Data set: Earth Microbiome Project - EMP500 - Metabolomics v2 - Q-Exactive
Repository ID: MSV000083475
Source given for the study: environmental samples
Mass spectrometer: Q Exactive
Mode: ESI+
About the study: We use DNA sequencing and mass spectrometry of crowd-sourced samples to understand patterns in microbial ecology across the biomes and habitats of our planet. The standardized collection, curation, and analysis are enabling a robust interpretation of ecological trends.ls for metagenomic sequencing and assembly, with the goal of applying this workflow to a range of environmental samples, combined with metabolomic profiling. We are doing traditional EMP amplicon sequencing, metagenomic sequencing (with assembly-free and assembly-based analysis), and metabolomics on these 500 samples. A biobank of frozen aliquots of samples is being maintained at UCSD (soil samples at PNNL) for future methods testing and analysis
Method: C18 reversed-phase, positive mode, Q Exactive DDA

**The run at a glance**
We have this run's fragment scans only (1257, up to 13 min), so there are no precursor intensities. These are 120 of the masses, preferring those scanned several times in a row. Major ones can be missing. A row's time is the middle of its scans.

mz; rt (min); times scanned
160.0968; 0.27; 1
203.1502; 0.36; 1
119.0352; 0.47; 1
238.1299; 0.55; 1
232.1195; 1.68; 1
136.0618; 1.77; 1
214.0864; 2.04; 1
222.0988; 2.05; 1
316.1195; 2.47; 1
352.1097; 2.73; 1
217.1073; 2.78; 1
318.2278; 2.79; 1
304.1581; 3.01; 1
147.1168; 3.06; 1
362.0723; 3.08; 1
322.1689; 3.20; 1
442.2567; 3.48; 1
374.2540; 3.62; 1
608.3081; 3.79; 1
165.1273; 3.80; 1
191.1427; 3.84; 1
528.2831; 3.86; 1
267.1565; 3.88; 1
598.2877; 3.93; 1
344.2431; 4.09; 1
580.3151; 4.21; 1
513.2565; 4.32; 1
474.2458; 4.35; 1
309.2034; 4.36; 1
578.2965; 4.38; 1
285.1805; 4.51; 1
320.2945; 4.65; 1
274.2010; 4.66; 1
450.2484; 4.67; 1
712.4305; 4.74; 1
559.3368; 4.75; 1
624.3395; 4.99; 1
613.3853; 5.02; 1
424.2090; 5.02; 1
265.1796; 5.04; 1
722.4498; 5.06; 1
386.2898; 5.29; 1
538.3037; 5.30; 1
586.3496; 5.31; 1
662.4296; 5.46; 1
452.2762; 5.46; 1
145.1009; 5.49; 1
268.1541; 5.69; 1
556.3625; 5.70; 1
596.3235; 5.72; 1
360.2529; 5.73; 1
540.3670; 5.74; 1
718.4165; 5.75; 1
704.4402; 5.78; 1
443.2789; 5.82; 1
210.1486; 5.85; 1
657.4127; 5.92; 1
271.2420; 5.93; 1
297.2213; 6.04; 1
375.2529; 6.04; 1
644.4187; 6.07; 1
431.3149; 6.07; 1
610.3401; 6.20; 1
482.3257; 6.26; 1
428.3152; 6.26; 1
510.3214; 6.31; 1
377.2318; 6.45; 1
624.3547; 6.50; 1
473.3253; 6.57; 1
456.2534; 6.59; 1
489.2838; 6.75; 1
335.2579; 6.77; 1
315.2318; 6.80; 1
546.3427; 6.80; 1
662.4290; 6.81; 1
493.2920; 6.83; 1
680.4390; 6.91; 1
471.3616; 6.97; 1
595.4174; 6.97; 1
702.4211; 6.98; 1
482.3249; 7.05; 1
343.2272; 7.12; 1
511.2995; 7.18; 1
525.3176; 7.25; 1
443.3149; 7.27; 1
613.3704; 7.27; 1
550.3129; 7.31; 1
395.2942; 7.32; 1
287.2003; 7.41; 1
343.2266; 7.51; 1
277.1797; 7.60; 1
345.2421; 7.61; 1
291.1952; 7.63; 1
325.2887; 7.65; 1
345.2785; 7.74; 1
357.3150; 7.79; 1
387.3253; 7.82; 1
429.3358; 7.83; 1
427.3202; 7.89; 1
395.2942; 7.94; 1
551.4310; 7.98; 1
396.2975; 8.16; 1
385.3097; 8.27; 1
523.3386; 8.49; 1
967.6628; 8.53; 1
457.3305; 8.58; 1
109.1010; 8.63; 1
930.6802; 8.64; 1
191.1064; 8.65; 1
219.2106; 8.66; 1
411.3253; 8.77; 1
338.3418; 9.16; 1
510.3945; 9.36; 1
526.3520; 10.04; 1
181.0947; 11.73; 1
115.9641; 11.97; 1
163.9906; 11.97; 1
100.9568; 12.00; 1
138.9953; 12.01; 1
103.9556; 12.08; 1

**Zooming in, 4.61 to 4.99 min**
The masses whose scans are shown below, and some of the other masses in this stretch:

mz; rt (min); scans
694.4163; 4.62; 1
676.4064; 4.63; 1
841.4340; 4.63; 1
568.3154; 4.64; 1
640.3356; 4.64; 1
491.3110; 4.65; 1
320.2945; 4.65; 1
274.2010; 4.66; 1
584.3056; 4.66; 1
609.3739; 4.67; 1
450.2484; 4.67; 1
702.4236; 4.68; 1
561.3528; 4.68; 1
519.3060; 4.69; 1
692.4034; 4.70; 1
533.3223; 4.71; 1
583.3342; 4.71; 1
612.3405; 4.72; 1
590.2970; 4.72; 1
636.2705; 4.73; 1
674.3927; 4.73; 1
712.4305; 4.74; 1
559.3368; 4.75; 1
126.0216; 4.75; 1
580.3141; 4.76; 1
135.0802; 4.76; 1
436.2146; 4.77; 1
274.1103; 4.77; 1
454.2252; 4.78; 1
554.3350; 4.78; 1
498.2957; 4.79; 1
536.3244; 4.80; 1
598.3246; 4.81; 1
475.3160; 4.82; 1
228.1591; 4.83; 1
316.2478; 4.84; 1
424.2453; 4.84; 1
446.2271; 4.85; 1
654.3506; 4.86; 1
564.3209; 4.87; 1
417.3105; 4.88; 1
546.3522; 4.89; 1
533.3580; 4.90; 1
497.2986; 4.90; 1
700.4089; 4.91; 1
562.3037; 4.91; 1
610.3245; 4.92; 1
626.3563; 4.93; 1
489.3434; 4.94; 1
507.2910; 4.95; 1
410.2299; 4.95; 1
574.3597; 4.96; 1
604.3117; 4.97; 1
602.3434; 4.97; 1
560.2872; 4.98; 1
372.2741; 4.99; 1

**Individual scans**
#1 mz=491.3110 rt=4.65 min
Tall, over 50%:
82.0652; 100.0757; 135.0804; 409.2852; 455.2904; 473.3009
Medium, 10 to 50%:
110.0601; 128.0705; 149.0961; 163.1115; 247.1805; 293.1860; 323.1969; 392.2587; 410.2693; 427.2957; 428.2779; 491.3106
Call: Ion formula C27H43N2O6+; adduct and structure open. Confidence 0.98.
Annotated peaks: m/z 82.0652 C5H8N+; m/z 100.0757 C5H10NO+; m/z 110.0601 C6H8NO+; m/z 128.0705 C6H10NO2+; m/z 135.0804 C9H11O+; m/z 149.0961 C10H13O+; m/z 163.1115 C11H15O+; m/z 247.1805 C15H23N2O+; m/z 293.1860 C16H25N2O3+; m/z 323.1969 C17H27N2O4+; m/z 392.2587 C26H34NO2+; m/z 409.2852 C26H37N2O2+; m/z 410.2693 C26H36NO3+; m/z 427.2957 C26H39N2O3+ loss of CH2O2 + H2O; m/z 428.2779 C26H38NO4+ loss of CH5NO2; m/z 455.2904 C27H39N2O4+ loss of 2 H2O; m/z 473.3009 C27H41N2O5+ loss of H2O; m/z 491.3106 precursor

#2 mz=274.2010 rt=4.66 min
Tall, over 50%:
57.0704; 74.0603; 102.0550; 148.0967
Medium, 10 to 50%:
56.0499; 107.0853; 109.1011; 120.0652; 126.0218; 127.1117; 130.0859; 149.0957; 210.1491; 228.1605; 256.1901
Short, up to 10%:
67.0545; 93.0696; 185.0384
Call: Likely Decanoylhomoserine, CCCCCCCCCC(=O)NC(CCO)C(=O)O or a close isomer (C14H27NO4, [M+H]+). Confidence 0.71. Likely class: Carboxylic acids and derivatives.
Annotated peaks: m/z 56.0499 C3H6N+; m/z 57.0704 C4H9+; m/z 67.0545 C5H7+; m/z 74.0603 C3H8NO+; m/z 93.0696 C7H9+; m/z 102.0550 C4H8NO2+; m/z 107.0853 C8H11+; m/z 109.1011 C8H13+; m/z 120.0652 C4H10NO3+; m/z 127.1117 C8H15O+; m/z 130.0859 C6H12NO2+; m/z 148.0967 C6H14NO3+; m/z 149.0957 C10H13O+; m/z 210.1491 C12H20NO2+; m/z 256.1901 C14H26NO3+ loss of H2O

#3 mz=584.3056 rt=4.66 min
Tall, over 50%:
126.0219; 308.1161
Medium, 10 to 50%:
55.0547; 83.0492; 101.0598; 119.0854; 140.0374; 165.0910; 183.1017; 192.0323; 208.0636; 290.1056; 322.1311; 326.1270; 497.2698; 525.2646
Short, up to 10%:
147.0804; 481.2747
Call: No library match. Formula: undetermined. Small ions: 119.0854 C9H11+, 101.0598 C5H9O2+, 83.0492 C5H7O+, 55.0547 C4H7+.

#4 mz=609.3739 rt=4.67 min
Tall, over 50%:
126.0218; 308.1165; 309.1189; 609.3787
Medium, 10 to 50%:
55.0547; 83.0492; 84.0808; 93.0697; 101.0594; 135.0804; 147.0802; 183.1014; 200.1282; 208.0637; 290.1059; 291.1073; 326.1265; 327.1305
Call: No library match. Candidate ion formulas, none certain: C32H53N2O9+ 0.61. If right, neutral C32H52N2O9, [M+H]+. Assuming C32H53N2O9+: fragment formulas: 309.1189 C12H21O9+, 291.1073 C12H19O8+, 200.1282 C10H18NO3+, 183.1014 C10H15O3+, 147.0802 C10H11O+, 135.0804 C9H11O+, 101.0594 C5H9O2+, 93.0697 C7H9+, 84.0808 C5H10N+, 83.0492 C5H7O+, 55.0547 C4H7+.

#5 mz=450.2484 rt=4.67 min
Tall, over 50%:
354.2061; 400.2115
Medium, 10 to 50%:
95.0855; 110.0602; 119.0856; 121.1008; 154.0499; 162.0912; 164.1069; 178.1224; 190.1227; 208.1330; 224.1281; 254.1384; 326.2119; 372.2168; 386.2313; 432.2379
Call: C24H36NO7+; most likely C24H35NO7 as [M+H]+. No structure assigned. Confidence 0.82.
Annotated peaks: m/z 95.0855 C7H11+; m/z 110.0602 C6H8NO+; m/z 119.0856 C9H11+; m/z 154.0499 C7H8NO3+; m/z 162.0912 C10H12NO+; m/z 164.1069 C10H14NO+; m/z 178.1224 C11H16NO+; m/z 190.1227 C12H16NO+; m/z 208.1330 C12H18NO2+; m/z 224.1281 C12H18NO3+; m/z 254.1384 C13H20NO4+; m/z 326.2119 C21H28NO2+; m/z 354.2061 C22H28NO3+; m/z 372.2168 C22H30NO4+ loss of C2H6O3; m/z 386.2313 C23H32NO4+ loss of CH2O2 + H2O; m/z 400.2115 C23H30NO5+; m/z 432.2379 C24H34NO6+ loss of H2O

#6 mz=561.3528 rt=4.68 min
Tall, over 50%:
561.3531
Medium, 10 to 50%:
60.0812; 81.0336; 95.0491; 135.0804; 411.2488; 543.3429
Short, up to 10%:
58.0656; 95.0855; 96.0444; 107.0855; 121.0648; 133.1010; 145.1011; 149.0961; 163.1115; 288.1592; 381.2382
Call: Best ion formula, uncertain: C31H49N2O7+. Confidence 0.78.
Annotated peaks: m/z 58.0656 C3H8N+; m/z 60.0812 C3H10N+; m/z 81.0336 C5H5O+; m/z 95.0491 C6H7O+; m/z 95.0855 C7H11+; m/z 96.0444 C5H6NO+; m/z 107.0855 C8H11+; m/z 121.0648 C8H9O+; m/z 135.0804 C9H11O+; m/z 145.1011 C11H13+; m/z 149.0961 C10H13O+; m/z 163.1115 C11H15O+; m/z 288.1592 C17H22NO3+; m/z 381.2382 C20H33N2O5+; m/z 411.2488 C21H35N2O6+; m/z 543.3429 C31H47N2O6+ loss of H2O; m/z 561.3531 precursor

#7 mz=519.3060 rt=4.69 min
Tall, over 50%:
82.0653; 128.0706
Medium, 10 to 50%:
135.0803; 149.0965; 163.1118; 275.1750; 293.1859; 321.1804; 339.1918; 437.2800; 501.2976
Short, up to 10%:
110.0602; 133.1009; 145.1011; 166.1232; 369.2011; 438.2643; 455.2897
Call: C28H43N2O7+; most likely C28H42N2O7 as [M+H]+. No structure assigned. Confidence 0.89.
Annotated peaks: m/z 82.0653 C5H8N+; m/z 110.0602 C6H8NO+; m/z 128.0706 C6H10NO2+; m/z 135.0803 C9H11O+; m/z 145.1011 C11H13+; m/z 149.0965 C10H13O+; m/z 163.1118 C11H15O+; m/z 166.1232 C10H16NO+; m/z 275.1750 C16H23N2O2+; m/z 293.1859 C16H25N2O3+; m/z 321.1804 C17H25N2O4+; m/z 339.1918 C17H27N2O5+; m/z 369.2011 C18H29N2O6+; m/z 437.2800 C27H37N2O3+; m/z 438.2643 C27H36NO4+; m/z 455.2897 C27H39N2O4+ loss of CH2O2 + H2O; m/z 501.2976 C28H41N2O6+ loss of H2O

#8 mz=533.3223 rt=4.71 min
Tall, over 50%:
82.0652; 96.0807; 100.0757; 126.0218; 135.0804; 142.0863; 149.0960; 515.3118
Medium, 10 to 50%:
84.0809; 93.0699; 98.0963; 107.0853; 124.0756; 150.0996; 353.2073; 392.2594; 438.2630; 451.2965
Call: Best ion formula, uncertain: C29H45N2O7+. Confidence 0.86.
Chance of each structure for C29H44N2O7 [M+H]+: CC(=O)C1(O)CCC2C3CCC4=CC(=NOCC(=O)NCC(C)(C)C(O)C(=O)O)CCC4(C)C3CCC21C: 0.31; none of these: 0.69
Annotated peaks: m/z 82.0652 C5H8N+; m/z 84.0809 C5H10N+; m/z 93.0699 C7H9+; m/z 96.0807 C6H10N+; m/z 98.0963 C6H12N+; m/z 100.0757 C5H10NO+; m/z 107.0853 C8H11+; m/z 124.0756 C7H10NO+; m/z 135.0804 C9H11O+; m/z 142.0863 C7H12NO2+; m/z 149.0960 C10H13O+; m/z 353.2073 C18H29N2O5+; m/z 392.2594 C26H34NO2+; m/z 438.2630 C27H36NO4+; m/z 451.2965 C28H39N2O3+; m/z 515.3118 C29H43N2O6+ loss of H2O

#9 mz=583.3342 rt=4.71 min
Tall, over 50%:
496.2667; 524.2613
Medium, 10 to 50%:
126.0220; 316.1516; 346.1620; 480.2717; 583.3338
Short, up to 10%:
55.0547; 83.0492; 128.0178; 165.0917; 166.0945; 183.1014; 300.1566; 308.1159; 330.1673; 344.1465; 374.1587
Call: Best ion formula, uncertain: C31H48N2NaO7+. This ion alone may not settle the call. Confidence 0.76.
Annotated peaks: m/z 300.1566 C16H23NNaO3+; m/z 316.1516 C16H23NNaO4+; m/z 330.1673 C17H25NNaO4+; m/z 344.1465 C17H23NNaO5+; m/z 346.1620 C17H25NNaO5+; m/z 480.2717 C27H39NNaO5+; m/z 496.2667 C27H39NNaO6+ loss of C4H9NO; m/z 524.2613 C28H39NNaO7+ loss of C3H9N; m/z 583.3338 precursor

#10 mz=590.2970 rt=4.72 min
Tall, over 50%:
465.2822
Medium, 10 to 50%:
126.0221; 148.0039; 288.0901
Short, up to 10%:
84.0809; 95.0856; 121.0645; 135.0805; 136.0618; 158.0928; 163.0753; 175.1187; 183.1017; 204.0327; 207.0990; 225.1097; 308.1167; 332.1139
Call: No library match. Formula: undetermined. Small ions: 135.0805 C9H11O+, 121.0645 C8H9O+, 84.0809 C5H10N+.

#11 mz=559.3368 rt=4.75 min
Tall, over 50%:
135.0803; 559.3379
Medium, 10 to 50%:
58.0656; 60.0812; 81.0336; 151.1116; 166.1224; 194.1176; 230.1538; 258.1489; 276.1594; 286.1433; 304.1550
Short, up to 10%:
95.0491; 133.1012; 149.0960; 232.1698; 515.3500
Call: Best ion formula, uncertain: C31H47N2O7+. Confidence 0.76.
Annotated peaks: m/z 58.0656 C3H8N+; m/z 60.0812 C3H10N+; m/z 81.0336 C5H5O+; m/z 95.0491 C6H7O+; m/z 135.0803 C9H11O+; m/z 149.0960 C10H13O+; m/z 151.1116 C10H15O+; m/z 166.1224 C10H16NO+; m/z 194.1176 C11H16NO2+; m/z 230.1538 C15H20NO+; m/z 232.1698 C15H22NO+; m/z 258.1489 C16H20NO2+; m/z 276.1594 C16H22NO3+; m/z 286.1433 C17H20NO3+; m/z 304.1550 C17H22NO4+; m/z 559.3379 precursor

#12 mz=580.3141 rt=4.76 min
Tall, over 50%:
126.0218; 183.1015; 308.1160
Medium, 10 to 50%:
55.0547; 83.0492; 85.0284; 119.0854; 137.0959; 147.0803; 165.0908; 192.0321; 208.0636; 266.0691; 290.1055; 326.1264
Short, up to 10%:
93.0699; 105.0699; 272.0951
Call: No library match. Candidate ion formulas, none certain: C27H50NO10S+ 0.71. Assuming C27H50NO10S+: fragments: 326.1264 C12H24NO7S+, 308.1160 C12H22NO6S+, 290.1055 C12H20NO5S+, 272.0951 C12H18NO4S+, 266.0691 C9H16NO6S+, 208.0636 C7H14NO4S+, 192.0321 C6H10NO4S+, 183.1015 C10H15O3+, 165.0908 C10H13O2+, 147.0803 C10H11O+, 137.0959 C9H13O+, 119.0854 C9H11+, 105.0699 C8H9+, 93.0699 C7H9+, 85.0284 C4H5O2+, 83.0492 C5H7O+, 55.0547 C4H7+.

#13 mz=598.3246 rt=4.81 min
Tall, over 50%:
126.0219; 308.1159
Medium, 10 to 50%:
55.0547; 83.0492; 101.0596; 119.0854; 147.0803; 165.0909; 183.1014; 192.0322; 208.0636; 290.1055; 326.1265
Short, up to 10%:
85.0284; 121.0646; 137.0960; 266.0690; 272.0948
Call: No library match. Candidate ion formulas, none certain: C27H52NO11S+ 0.69. Assuming C27H52NO11S+: peaks explained: 326.1265 C12H24NO7S+, 308.1159 C12H22NO6S+, 290.1055 C12H20NO5S+, 272.0948 C12H18NO4S+, 266.0690 C9H16NO6S+, 208.0636 C7H14NO4S+, 192.0322 C6H10NO4S+, 183.1014 C10H15O3+, 165.0909 C10H13O2+, 147.0803 C10H11O+, 137.0960 C9H13O+, 126.0219 C2H8NO3S+, 121.0646 C8H9O+, 119.0854 C9H11+, 101.0596 C5H9O2+, 85.0284 C4H5O2+, 83.0492 C5H7O+, 55.0547 C4H7+.

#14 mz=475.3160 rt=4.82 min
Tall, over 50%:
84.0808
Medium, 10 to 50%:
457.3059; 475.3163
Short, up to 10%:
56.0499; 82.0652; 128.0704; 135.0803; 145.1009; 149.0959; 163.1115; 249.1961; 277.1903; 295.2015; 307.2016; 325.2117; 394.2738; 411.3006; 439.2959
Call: Best ion formula, uncertain: C27H43N2O5+. Confidence 0.51.
Annotated peaks: m/z 82.0652 C5H8N+; m/z 84.0808 C5H10N+; m/z 135.0803 C9H11O+; m/z 295.2015 C16H27N2O3+; m/z 457.3059 C27H41N2O4+ loss of H2O; m/z 475.3163 precursor

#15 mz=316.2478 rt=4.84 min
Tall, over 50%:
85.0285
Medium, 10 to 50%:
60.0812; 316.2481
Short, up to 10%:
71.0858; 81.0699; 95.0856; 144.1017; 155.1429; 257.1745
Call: C17H33NO4, seen as [M+H]+: CAR 10:0.
Annotated peaks: m/z 60.0812 C3H10N+; m/z 71.0858 C5H11+; m/z 81.0699 C6H9+; m/z 85.0285 C4H5O2+; m/z 95.0856 C7H11+; m/z 144.1017 C7H14NO2+; m/z 155.1429 C10H19O+; m/z 257.1745 C14H25O4+ loss of C3H9N; m/z 316.2481 precursor

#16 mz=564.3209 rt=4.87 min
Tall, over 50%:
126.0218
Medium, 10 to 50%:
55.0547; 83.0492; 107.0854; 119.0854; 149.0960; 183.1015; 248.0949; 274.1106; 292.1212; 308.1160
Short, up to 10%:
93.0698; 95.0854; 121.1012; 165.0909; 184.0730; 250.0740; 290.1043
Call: Best ion formula, uncertain: C27H50NO9S+. Confidence 0.63.
Annotated peaks: m/z 55.0547 C4H7+; m/z 83.0492 C5H7O+; m/z 93.0698 C7H9+; m/z 95.0854 C7H11+; m/z 107.0854 C8H11+; m/z 119.0854 C9H11+; m/z 126.0218 C2H8NO3S+; m/z 149.0960 C10H13O+; m/z 165.0909 C10H13O2+; m/z 183.1015 C10H15O3+; m/z 248.0949 C10H18NO4S+; m/z 250.0740 C9H16NO5S+; m/z 274.1106 C12H20NO4S+; m/z 290.1043 C12H20NO5S+; m/z 292.1212 C12H22NO5S+; m/z 308.1160 C12H22NO6S+

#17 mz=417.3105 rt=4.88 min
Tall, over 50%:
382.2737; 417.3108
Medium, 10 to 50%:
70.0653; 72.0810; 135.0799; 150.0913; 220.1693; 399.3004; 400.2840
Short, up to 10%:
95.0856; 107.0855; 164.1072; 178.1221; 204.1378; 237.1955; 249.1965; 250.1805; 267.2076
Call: Ion formula C25H41N2O3+; adduct and structure open. Confidence 1.00.
Annotated peaks: m/z 70.0653 C4H8N+; m/z 72.0810 C4H10N+; m/z 95.0856 C7H11+; m/z 107.0855 C8H11+; m/z 135.0799 C9H11O+; m/z 150.0913 C9H12NO+; m/z 164.1072 C10H14NO+; m/z 178.1221 C11H16NO+; m/z 204.1378 C13H18NO+; m/z 220.1693 C14H22NO+; m/z 237.1955 C14H25N2O+; m/z 249.1965 C15H25N2O+; m/z 250.1805 C15H24NO2+; m/z 267.2076 C15H27N2O2+; m/z 382.2737 C25H36NO2+ loss of H2O + NH3; m/z 399.3004 C25H39N2O2+ loss of H2O; m/z 400.2840 C25H38NO3+ loss of NH3; m/z 417.3108 precursor

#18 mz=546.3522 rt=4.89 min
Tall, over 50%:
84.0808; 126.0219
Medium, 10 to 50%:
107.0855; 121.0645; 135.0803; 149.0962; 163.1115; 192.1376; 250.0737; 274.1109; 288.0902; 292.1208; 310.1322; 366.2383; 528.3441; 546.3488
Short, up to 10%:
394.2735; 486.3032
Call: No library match. Candidate ion formulas, none certain: C30H48N3O6+ 0.32. Small ions: 163.1115 C11H15O+, 149.0962 C10H13O+, 135.0803 C9H11O+, 107.0855 C8H11+, 84.0808 C5H10N+.

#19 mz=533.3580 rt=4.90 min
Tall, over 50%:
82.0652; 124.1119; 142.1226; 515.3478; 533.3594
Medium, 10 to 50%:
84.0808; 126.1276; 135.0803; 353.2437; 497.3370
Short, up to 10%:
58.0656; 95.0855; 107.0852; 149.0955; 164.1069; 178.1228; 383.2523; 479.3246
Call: Best ion formula, uncertain: C30H49N2O6+. Confidence 0.90.
Annotated peaks: m/z 58.0656 C3H8N+; m/z 82.0652 C5H8N+; m/z 84.0808 C5H10N+; m/z 95.0855 C7H11+; m/z 107.0852 C8H11+; m/z 124.1119 C8H14N+; m/z 126.1276 C8H16N+; m/z 135.0803 C9H11O+; m/z 142.1226 C8H16NO+; m/z 149.0955 C10H13O+; m/z 164.1069 C10H14NO+; m/z 178.1228 C11H16NO+; m/z 353.2437 C19H33N2O4+; m/z 383.2523 C20H35N2O5+; m/z 497.3370 C30H45N2O4+ loss of 2 H2O; m/z 515.3478 C30H47N2O5+ loss of H2O; m/z 533.3594 precursor

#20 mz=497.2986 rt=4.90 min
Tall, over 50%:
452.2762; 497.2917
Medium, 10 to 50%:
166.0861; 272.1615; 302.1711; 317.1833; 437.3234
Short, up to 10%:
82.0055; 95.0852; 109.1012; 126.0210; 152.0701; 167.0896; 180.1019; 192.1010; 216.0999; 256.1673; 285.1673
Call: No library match. Formula: undetermined. Precursor loses CH3NO to 452.2762. Small ions: 109.1012 C8H13+, 95.0852 C7H11+.

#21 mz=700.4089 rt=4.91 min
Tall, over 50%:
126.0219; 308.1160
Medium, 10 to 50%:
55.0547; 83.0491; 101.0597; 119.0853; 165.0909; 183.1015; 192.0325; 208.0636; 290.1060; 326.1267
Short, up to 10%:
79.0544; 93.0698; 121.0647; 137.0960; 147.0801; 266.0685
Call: Best ion formula, uncertain: C32H62NO15+. A better scan would help confirm this. Some main peaks are unassigned, so the spectrum may be mixed.

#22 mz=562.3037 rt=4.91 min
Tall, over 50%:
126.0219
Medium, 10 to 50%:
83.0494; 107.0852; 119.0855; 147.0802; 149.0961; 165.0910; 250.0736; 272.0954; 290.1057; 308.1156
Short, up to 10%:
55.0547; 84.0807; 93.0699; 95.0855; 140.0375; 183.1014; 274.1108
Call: Best ion formula, uncertain: C27H48NO9S+. Confidence 0.76.
Annotated peaks: m/z 55.0547 C4H7+; m/z 83.0494 C5H7O+; m/z 84.0807 C5H10N+; m/z 93.0699 C7H9+; m/z 95.0855 C7H11+; m/z 107.0852 C8H11+; m/z 119.0855 C9H11+; m/z 126.0219 C2H8NO3S+; m/z 140.0375 C3H10NO3S+; m/z 147.0802 C10H11O+; m/z 149.0961 C10H13O+; m/z 165.0910 C10H13O2+; m/z 183.1014 C10H15O3+; m/z 250.0736 C9H16NO5S+; m/z 272.0954 C12H18NO4S+; m/z 274.1108 C12H20NO4S+; m/z 290.1057 C12H20NO5S+; m/z 308.1156 C12H22NO6S+

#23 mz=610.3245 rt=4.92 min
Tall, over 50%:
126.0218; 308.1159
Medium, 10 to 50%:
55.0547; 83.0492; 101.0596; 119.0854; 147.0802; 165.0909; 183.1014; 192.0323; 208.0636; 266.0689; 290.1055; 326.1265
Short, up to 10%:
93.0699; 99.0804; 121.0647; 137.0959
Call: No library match. Candidate ion formulas, none certain: C28H52NO11S+ 0.63. Assuming C28H52NO11S+: assigned product ions: 326.1265 C12H24NO7S+, 308.1159 C12H22NO6S+, 290.1055 C12H20NO5S+, 266.0689 C9H16NO6S+, 208.0636 C7H14NO4S+, 192.0323 C6H10NO4S+, 183.1014 C10H15O3+, 165.0909 C10H13O2+, 147.0802 C10H11O+, 137.0959 C9H13O+, 126.0218 C2H8NO3S+, 121.0647 C8H9O+, 119.0854 C9H11+, 101.0596 C5H9O2+, 99.0804 C6H11O+, 93.0699 C7H9+, 83.0492 C5H7O+, 55.0547 C4H7+.

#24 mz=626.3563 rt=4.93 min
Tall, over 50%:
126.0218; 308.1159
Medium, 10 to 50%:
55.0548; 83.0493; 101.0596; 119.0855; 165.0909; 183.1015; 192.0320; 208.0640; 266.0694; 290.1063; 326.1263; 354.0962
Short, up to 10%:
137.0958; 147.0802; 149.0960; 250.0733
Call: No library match. Formula: undetermined. Small ions: 149.0960 C10H13O+, 137.0958 C9H13O+, 119.0855 C9H11+, 101.0596 C5H9O2+, 83.0493 C5H7O+, 55.0548 C4H7+.

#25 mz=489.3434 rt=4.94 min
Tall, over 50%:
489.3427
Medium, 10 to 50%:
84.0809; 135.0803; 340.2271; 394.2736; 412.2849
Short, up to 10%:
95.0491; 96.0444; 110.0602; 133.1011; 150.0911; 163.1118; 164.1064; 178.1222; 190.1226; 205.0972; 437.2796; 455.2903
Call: Best ion formula, uncertain: C27H45N4O4+. Confidence 0.57.
Annotated peaks: m/z 84.0809 C5H10N+; m/z 95.0491 C6H7O+; m/z 96.0444 C5H6NO+; m/z 110.0602 C6H8NO+; m/z 135.0803 C9H11O+; m/z 150.0911 C9H12NO+; m/z 163.1118 C11H15O+; m/z 164.1064 C10H14NO+; m/z 178.1222 C11H16NO+; m/z 190.1226 C12H16NO+; m/z 205.0972 C11H13N2O2+; m/z 340.2271 C22H30NO2+; m/z 394.2736 C26H36NO2+; m/z 412.2849 C26H38NO3+ loss of CH7N3O; m/z 489.3427 precursor

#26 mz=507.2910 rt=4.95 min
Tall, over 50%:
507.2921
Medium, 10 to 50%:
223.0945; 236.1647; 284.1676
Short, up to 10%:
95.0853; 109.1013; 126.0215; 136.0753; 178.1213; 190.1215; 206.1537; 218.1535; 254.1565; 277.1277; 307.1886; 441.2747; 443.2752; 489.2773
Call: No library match. Formula: undetermined. Precursor loses CH2O2 + H2O to 443.2752. Small ions: 109.1013 C8H13+, 95.0853 C7H11+.

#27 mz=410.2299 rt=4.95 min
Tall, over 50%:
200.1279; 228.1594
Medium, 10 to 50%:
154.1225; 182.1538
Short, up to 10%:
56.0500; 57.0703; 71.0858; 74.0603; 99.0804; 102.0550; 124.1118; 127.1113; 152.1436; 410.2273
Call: Best ion formula, uncertain: C20H37KNO5+. This ion alone may not settle the call. Confidence 0.80.
Annotated peaks: m/z 154.1225 C9H16NO+; m/z 182.1538 C11H20NO+; m/z 200.1279 C10H18NO3+; m/z 228.1594 C12H22NO3+; m/z 410.2273 precursor

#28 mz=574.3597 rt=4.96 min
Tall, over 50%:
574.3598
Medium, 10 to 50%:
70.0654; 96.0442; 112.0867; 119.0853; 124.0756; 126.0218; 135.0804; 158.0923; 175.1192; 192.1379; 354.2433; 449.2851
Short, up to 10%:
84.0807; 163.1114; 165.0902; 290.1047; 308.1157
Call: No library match. Candidate ion formulas, none certain: C30H48N5O6+ 0.23. Small ions: 158.0923 C6H12N3O2+, 135.0804 C9H11O+, 124.0756 C7H10NO+, 119.0853 C9H11+, 112.0867 C5H10N3+, 96.0442 C5H6NO+, 84.0807 C5H10N+, 70.0654 C4H8N+.

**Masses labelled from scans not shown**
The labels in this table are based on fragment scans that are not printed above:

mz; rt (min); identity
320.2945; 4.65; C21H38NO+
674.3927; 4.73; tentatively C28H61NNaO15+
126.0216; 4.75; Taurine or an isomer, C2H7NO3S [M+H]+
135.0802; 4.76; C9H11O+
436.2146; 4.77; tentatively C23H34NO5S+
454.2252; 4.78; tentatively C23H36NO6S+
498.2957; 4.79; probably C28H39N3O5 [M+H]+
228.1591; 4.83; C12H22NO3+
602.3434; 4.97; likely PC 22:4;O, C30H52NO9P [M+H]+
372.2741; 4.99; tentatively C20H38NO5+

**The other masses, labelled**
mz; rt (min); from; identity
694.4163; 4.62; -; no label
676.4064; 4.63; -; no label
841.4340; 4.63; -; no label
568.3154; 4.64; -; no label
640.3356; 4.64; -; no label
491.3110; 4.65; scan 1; C27H43N2O6+
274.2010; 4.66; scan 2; likely Decanoylhomoserine or an isomer, C14H27NO4 [M+H]+
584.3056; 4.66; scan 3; no label
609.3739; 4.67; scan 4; no label
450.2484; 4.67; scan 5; probably C24H35NO7 [M+H]+
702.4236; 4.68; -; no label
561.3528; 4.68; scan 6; tentatively C31H49N2O7+
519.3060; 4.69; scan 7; probably C28H42N2O7 [M+H]+
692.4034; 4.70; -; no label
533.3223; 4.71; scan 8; tentatively C29H45N2O7+
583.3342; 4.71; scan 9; tentatively C31H48N2NaO7+
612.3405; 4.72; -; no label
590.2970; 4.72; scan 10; no label
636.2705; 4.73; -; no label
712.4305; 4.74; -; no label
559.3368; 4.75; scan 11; tentatively C31H47N2O7+
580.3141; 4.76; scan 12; no label
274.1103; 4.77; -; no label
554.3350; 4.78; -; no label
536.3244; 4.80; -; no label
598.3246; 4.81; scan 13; no label
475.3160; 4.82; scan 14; tentatively C27H43N2O5+
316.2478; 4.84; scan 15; putatively CAR 10:0, C17H33NO4 [M+H]+
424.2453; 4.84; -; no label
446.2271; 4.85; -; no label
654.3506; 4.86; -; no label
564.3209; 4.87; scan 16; tentatively C27H50NO9S+
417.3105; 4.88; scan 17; C25H41N2O3+
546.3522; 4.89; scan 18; no label
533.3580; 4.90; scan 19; tentatively C30H49N2O6+
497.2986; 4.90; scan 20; no label
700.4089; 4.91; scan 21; tentatively C32H62NO15+ (the spectrum may be mixed)
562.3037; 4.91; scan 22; tentatively C27H48NO9S+
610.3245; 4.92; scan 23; no label
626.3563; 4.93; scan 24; no label
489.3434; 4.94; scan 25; tentatively C27H45N4O4+
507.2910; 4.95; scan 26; no label
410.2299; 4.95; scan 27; tentatively C20H37KNO5+
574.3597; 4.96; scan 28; no label
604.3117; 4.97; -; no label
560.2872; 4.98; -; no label